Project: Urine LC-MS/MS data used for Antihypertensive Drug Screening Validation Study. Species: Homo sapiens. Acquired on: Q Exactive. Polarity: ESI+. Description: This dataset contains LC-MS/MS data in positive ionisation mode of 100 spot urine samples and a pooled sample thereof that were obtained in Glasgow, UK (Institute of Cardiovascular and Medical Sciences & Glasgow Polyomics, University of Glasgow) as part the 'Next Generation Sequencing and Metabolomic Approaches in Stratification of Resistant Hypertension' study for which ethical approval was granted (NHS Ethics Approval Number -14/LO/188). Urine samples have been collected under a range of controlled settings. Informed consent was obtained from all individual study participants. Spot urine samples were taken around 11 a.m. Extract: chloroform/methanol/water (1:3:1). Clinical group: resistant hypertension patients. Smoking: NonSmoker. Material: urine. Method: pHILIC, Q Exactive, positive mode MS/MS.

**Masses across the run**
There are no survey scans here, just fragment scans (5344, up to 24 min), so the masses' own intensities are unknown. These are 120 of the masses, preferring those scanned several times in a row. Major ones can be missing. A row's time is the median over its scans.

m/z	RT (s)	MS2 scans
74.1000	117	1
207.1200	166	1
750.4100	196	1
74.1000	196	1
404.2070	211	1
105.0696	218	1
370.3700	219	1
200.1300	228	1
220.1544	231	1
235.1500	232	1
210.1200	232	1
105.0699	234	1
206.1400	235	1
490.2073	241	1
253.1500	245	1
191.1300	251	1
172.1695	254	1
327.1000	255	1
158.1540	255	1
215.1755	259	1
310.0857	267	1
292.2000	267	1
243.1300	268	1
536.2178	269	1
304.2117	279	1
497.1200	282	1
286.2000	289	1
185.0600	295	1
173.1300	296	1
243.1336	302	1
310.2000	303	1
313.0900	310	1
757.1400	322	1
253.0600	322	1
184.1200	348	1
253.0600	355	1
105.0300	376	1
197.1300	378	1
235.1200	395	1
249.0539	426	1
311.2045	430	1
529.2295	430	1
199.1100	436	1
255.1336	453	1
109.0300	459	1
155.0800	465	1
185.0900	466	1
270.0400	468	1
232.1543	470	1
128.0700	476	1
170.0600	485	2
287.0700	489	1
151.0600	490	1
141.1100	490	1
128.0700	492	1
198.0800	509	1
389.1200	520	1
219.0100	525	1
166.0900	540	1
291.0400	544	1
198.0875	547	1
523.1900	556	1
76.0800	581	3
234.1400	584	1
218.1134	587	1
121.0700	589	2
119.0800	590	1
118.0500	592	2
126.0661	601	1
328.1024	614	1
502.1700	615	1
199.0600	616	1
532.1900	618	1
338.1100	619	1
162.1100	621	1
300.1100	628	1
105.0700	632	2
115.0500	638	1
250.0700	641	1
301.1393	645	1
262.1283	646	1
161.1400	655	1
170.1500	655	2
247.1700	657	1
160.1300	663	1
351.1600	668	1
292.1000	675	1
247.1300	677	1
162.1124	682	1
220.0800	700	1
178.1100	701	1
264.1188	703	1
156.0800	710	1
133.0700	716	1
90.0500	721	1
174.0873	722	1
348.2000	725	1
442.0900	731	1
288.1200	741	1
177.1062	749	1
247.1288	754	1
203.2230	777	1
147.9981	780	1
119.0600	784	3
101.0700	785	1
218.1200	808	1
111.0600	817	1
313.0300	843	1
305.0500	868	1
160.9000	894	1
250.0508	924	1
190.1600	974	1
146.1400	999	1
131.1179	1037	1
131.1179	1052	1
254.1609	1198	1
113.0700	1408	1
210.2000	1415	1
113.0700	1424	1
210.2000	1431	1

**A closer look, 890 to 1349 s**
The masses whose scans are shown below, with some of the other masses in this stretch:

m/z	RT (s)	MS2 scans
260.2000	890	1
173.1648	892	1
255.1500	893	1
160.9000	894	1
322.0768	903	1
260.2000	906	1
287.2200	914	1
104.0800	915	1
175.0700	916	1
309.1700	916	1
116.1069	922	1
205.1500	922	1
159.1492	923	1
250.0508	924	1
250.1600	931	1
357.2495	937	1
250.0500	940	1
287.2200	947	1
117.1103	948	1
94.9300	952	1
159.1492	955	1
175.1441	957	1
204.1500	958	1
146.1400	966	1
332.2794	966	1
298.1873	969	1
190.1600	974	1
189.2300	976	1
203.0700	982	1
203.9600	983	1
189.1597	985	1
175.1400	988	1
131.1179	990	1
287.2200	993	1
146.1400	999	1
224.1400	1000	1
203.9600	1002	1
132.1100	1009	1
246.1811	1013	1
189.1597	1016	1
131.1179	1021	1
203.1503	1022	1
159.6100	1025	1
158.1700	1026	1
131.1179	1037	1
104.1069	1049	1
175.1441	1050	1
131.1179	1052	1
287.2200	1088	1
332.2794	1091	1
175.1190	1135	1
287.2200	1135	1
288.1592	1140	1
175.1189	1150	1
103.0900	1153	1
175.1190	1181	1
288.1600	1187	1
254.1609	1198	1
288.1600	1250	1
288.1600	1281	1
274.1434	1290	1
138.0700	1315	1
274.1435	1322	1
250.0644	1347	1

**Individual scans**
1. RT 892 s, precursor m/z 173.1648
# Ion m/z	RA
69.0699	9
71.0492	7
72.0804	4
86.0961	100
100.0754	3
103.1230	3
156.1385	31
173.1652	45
[M+H]+ of C9H20N2O; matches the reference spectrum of CCCC(=O)NCCCCCN.
Peak formulas, by exact mass:
  173.1652 precursor
  156.1385 C9H18NO+
  103.1230 C5H15N2+
  100.0754 C5H10NO+
  86.0961 C5H12N+
  72.0804 C4H10N+
  71.0492 C4H7O+
  69.0699 C5H9+

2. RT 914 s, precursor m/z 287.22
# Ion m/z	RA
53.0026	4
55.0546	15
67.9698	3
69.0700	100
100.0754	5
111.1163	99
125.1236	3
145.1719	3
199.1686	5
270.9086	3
By mass alone: 111.1163 C8H15+, 69.0700 C5H9+, 55.0546 C4H7+. No confident formula. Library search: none.

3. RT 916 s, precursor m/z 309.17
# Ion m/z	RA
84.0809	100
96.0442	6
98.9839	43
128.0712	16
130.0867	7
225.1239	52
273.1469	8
By mass alone: 130.0867 C6H12NO2+, 96.0442 C5H6NO+, 84.0809 C5H10N+. No confident formula. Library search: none.

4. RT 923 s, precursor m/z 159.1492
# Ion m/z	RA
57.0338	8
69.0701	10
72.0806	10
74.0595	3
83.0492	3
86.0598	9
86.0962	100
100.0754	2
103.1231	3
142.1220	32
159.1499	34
[M+H]+ of C3:0 Cadaverine (C8H18N2O); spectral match. CCC(=O)NCCCCCN.
Peak formulas, by exact mass:
  159.1499 precursor
  142.1220 C8H16NO+
  103.1231 C5H15N2+
  86.0962 C5H12N+
  86.0598 C4H8NO+
  74.0595 C3H8NO+
  69.0701 C5H9+
  57.0338 C3H5O+

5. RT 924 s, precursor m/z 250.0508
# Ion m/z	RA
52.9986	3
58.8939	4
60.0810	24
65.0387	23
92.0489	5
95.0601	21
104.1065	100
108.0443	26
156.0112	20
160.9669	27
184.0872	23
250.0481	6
By mass alone: 108.0443 C6H6NO+, 95.0601 C5H7N2+, 65.0387 C5H5+, 60.0810 C3H10N+. No confident formula. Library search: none.

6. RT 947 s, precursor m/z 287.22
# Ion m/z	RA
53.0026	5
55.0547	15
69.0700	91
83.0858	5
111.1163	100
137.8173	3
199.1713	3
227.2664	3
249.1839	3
By mass alone: 111.1163 C8H15+, 69.0700 C5H9+, 55.0547 C4H7+. No confident formula. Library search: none.

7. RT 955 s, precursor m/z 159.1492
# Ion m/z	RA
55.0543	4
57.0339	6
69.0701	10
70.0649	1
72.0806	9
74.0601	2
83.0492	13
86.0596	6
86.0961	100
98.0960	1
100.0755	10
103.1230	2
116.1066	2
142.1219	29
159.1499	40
C3:0 Cadaverine, C8H18N2O, [M+H]+, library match (level 2). SMILES CCC(=O)NCCCCCN Ambiguous: putrescine-C4:0 (CCCC(=O)NCCCCN) fits too.
Peak formulas, by exact mass:
  159.1499 precursor
  142.1219 C8H16NO+
  103.1230 C5H15N2+
  86.0961 C5H12N+
  86.0596 C4H8NO+
  74.0601 C3H8NO+
  69.0701 C5H9+
  57.0339 C3H5O+

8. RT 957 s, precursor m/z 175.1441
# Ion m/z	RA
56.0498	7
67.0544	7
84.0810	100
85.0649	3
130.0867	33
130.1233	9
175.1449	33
N6,N6-Dimethyllysine, C8H18N2O2, [M+H]+, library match (level 2). SMILES CN(C)CCCCC(N)C(=O)O.
Peak formulas, by exact mass:
  175.1449 precursor
  130.1233 C7H16NO+
  130.0867 C6H12NO2+
  85.0649 C5H9O+
  84.0810 C5H10N+
  67.0544 C5H7+
  56.0498 C3H6N+

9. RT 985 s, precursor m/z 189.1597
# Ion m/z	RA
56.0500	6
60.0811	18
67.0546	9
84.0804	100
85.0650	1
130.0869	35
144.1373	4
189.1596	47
Neutral formula C9H20N2O2 ([M+H]+); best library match Nepsilon,nepsilon,nepsilon-trimethyllysine, SMILES C(N)(CCCC[N+](C)(C)C)C(=O)[O-].
Peak formulas, by exact mass:
  189.1596 precursor
  144.1373 C8H18NO+
  130.0869 C6H12NO2+
  85.0650 C5H9O+
  84.0804 C5H10N+
  67.0546 C5H7+
  60.0811 C3H10N+ protonated trimethylamine
  56.0500 C3H6N+

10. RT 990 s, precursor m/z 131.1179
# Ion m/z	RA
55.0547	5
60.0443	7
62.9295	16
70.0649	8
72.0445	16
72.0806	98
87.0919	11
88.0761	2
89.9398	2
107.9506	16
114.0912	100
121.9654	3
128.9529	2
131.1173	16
Putatively N-acetylputrescine (C6H14N2O, [M+H]+): CC(=O)NCCCCN No standard was run, so an isomer is possible. Compound class: Organic acids and derivatives / Carboximidic acids and derivatives.
Peak formulas, by exact mass:
  131.1173 precursor
  114.0912 C6H12NO+
  72.0806 C4H10N+
  72.0445 C3H6NO+
  60.0443 C2H6NO+
  55.0547 C4H7+

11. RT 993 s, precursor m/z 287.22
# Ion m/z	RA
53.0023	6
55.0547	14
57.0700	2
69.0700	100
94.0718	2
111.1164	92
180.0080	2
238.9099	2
By mass alone: 111.1164 C8H15+, 69.0700 C5H9+, 55.0547 C4H7+. No confident formula. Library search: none.

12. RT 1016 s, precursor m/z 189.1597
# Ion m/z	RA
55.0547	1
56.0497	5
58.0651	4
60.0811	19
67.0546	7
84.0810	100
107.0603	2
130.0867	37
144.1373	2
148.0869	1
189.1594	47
Putatively Nepsilon,nepsilon,nepsilon-trimethyllysine (C9H20N2O2, [M+H]+): C[N+](C)(C)CCCCC(N)C(=O)[O-]. Compound class: Organic acids and derivatives > Carboxylic acids and derivatives.
Peak formulas, by exact mass:
  189.1594 precursor
  144.1373 C8H18NO+
  130.0867 C6H12NO2+
  84.0810 C5H10N+
  67.0546 C5H7+
  60.0811 C3H10N+ protonated trimethylamine
  56.0497 C3H6N+

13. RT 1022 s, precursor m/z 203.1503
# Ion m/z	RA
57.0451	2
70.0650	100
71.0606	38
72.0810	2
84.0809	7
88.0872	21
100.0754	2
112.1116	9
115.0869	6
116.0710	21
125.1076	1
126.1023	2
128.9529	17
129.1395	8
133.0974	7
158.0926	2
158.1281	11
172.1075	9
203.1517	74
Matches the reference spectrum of Symmetric dimethylarginine. Formula C8H18N4O2, ion [M+H]+, structure CN=C(NC)NCCCC(N)C(=O)O. Alternative with the same formula: N,N-dimethylarginine (CN(C)C(=N)NCCCC(N)C(=O)O).
Peak formulas, by exact mass:
  203.1517 precursor
  172.1075 C7H14N3O2+
  158.1281 C7H16N3O+
  133.0974 C5H13N2O2+
  126.1023 C6H12N3+
  116.0710 C5H10NO2+
  115.0869 C5H11N2O+
  88.0872 C3H10N3+
  72.0810 C4H10N+
  71.0606 C3H7N2+
  70.0650 C4H8N+
  57.0451 C2H5N2+

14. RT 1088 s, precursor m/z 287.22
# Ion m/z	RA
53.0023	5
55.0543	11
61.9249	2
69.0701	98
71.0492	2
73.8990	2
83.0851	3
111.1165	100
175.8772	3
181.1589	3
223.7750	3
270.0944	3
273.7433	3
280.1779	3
By mass alone: 111.1165 C8H15+, 69.0701 C5H9+, 55.0543 C4H7+. No confident formula. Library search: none.

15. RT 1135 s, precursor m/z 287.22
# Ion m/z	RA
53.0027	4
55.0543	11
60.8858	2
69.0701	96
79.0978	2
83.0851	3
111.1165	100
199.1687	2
By mass alone: 111.1165 C8H15+, 69.0701 C5H9+, 55.0543 C4H7+. No confident formula. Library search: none.

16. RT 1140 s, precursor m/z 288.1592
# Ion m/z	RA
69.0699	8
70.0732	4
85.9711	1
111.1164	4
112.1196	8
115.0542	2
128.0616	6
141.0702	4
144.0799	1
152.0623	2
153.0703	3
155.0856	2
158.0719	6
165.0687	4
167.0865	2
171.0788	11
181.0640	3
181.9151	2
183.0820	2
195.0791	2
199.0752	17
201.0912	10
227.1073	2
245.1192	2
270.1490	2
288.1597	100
By mass alone: 155.0856 C12H11+, 153.0703 C12H9+, 141.0702 C11H9+, 115.0542 C9H7+, 111.1164 C8H15+, 69.0699 C5H9+. No confident formula. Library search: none.

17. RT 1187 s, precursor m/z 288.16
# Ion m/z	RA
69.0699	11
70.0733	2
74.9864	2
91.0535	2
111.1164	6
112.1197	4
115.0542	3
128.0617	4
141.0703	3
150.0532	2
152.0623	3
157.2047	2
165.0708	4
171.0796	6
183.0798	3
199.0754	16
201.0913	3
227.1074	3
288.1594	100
By mass alone: 141.0703 C11H9+, 115.0542 C9H7+, 111.1164 C8H15+, 69.0699 C5H9+. No confident formula. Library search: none.

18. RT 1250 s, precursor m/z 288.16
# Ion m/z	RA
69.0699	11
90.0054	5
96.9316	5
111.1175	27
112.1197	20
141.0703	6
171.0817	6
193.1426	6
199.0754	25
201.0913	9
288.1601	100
By mass alone: 141.0703 C11H9+, 69.0699 C5H9+. No confident formula. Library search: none.

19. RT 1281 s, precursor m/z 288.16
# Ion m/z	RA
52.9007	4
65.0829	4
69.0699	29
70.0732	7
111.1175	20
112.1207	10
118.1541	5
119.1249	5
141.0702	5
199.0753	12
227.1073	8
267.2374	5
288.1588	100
By mass alone: 141.0702 C11H9+, 69.0699 C5H9+. No confident formula. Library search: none.

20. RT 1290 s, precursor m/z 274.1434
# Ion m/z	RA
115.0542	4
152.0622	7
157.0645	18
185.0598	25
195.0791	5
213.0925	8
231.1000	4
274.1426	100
By mass alone: 157.0645 C11H9O+, 115.0542 C9H7+. No confident formula. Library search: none.

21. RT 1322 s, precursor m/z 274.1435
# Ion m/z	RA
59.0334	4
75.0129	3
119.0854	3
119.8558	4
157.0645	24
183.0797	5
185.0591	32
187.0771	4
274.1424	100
By mass alone: 157.0645 C11H9O+, 119.0854 C9H11+. No confident formula. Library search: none.

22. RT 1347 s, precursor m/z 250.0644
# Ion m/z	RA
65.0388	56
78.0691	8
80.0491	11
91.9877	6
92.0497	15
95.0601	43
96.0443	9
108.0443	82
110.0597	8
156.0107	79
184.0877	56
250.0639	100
By mass alone: 110.0597 C6H8NO+, 108.0443 C6H6NO+, 96.0443 C5H6NO+, 95.0601 C5H7N2+, 92.0497 C6H6N+, 80.0491 C5H6N+, 65.0388 C5H5+. No confident formula. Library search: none.

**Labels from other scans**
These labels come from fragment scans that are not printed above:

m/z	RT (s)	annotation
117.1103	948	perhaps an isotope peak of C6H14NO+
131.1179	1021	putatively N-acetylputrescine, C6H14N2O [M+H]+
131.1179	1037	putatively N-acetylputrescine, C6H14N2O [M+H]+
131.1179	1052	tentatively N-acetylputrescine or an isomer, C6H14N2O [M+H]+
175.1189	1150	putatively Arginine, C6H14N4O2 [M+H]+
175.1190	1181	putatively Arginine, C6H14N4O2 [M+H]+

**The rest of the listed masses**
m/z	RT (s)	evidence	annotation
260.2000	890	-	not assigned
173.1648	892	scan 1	putatively CCCC(=O)NCCCCCN, C9H20N2O [M+H]+
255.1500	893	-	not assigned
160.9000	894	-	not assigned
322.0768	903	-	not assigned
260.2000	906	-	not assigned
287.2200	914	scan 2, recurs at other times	not assigned (perhaps background, or a peak's tail)
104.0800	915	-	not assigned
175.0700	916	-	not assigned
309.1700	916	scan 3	not assigned
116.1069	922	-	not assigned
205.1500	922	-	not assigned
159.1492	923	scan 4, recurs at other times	putatively C3:0 Cadaverine, C8H18N2O [M+H]+ (perhaps background, or a peak's tail)
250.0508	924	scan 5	not assigned
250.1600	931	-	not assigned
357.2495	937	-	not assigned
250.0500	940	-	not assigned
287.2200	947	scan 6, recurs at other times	not assigned (perhaps background, or a peak's tail)
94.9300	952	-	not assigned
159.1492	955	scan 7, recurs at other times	putatively C3:0 Cadaverine or an isomer, C8H18N2O [M+H]+ (perhaps background, or a peak's tail)
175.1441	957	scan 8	putatively N6,N6-Dimethyllysine, C8H18N2O2 [M+H]+
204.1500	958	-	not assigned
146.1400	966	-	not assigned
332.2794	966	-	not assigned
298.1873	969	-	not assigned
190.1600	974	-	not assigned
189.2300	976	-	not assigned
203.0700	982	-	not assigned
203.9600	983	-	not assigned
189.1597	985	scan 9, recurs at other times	putatively Nepsilon,nepsilon,nepsilon-trimethyllysine, C9H20N2O2 [M+H]+ (perhaps background, or a peak's tail)
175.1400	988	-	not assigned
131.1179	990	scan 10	putatively N-acetylputrescine, C6H14N2O [M+H]+
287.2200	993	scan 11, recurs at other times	not assigned (perhaps background, or a peak's tail)
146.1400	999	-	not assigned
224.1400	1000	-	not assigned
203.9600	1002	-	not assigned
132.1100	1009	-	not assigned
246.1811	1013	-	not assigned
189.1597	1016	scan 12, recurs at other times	putatively Nepsilon,nepsilon,nepsilon-trimethyllysine, C9H20N2O2 [M+H]+ (perhaps background, or a peak's tail)
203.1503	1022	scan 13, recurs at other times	putatively Symmetric dimethylarginine or an isomer, C8H18N4O2 [M+H]+ (perhaps background, or a peak's tail)
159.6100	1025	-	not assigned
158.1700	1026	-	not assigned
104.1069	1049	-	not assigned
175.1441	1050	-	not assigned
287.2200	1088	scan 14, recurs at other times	not assigned (perhaps background, or a peak's tail)
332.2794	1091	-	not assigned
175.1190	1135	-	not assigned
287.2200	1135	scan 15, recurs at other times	not assigned (perhaps background, or a peak's tail)
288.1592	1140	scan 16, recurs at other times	not assigned (perhaps background, or a peak's tail)
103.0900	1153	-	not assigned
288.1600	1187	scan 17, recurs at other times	not assigned (perhaps background, or a peak's tail)
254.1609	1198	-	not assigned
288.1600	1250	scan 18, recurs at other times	not assigned (perhaps background, or a peak's tail)
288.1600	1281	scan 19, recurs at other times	not assigned (perhaps background, or a peak's tail)
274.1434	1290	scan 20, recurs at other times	not assigned (perhaps background, or a peak's tail)
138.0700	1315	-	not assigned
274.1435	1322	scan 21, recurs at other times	not assigned (perhaps background, or a peak's tail)
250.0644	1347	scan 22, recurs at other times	not assigned (perhaps background, or a peak's tail)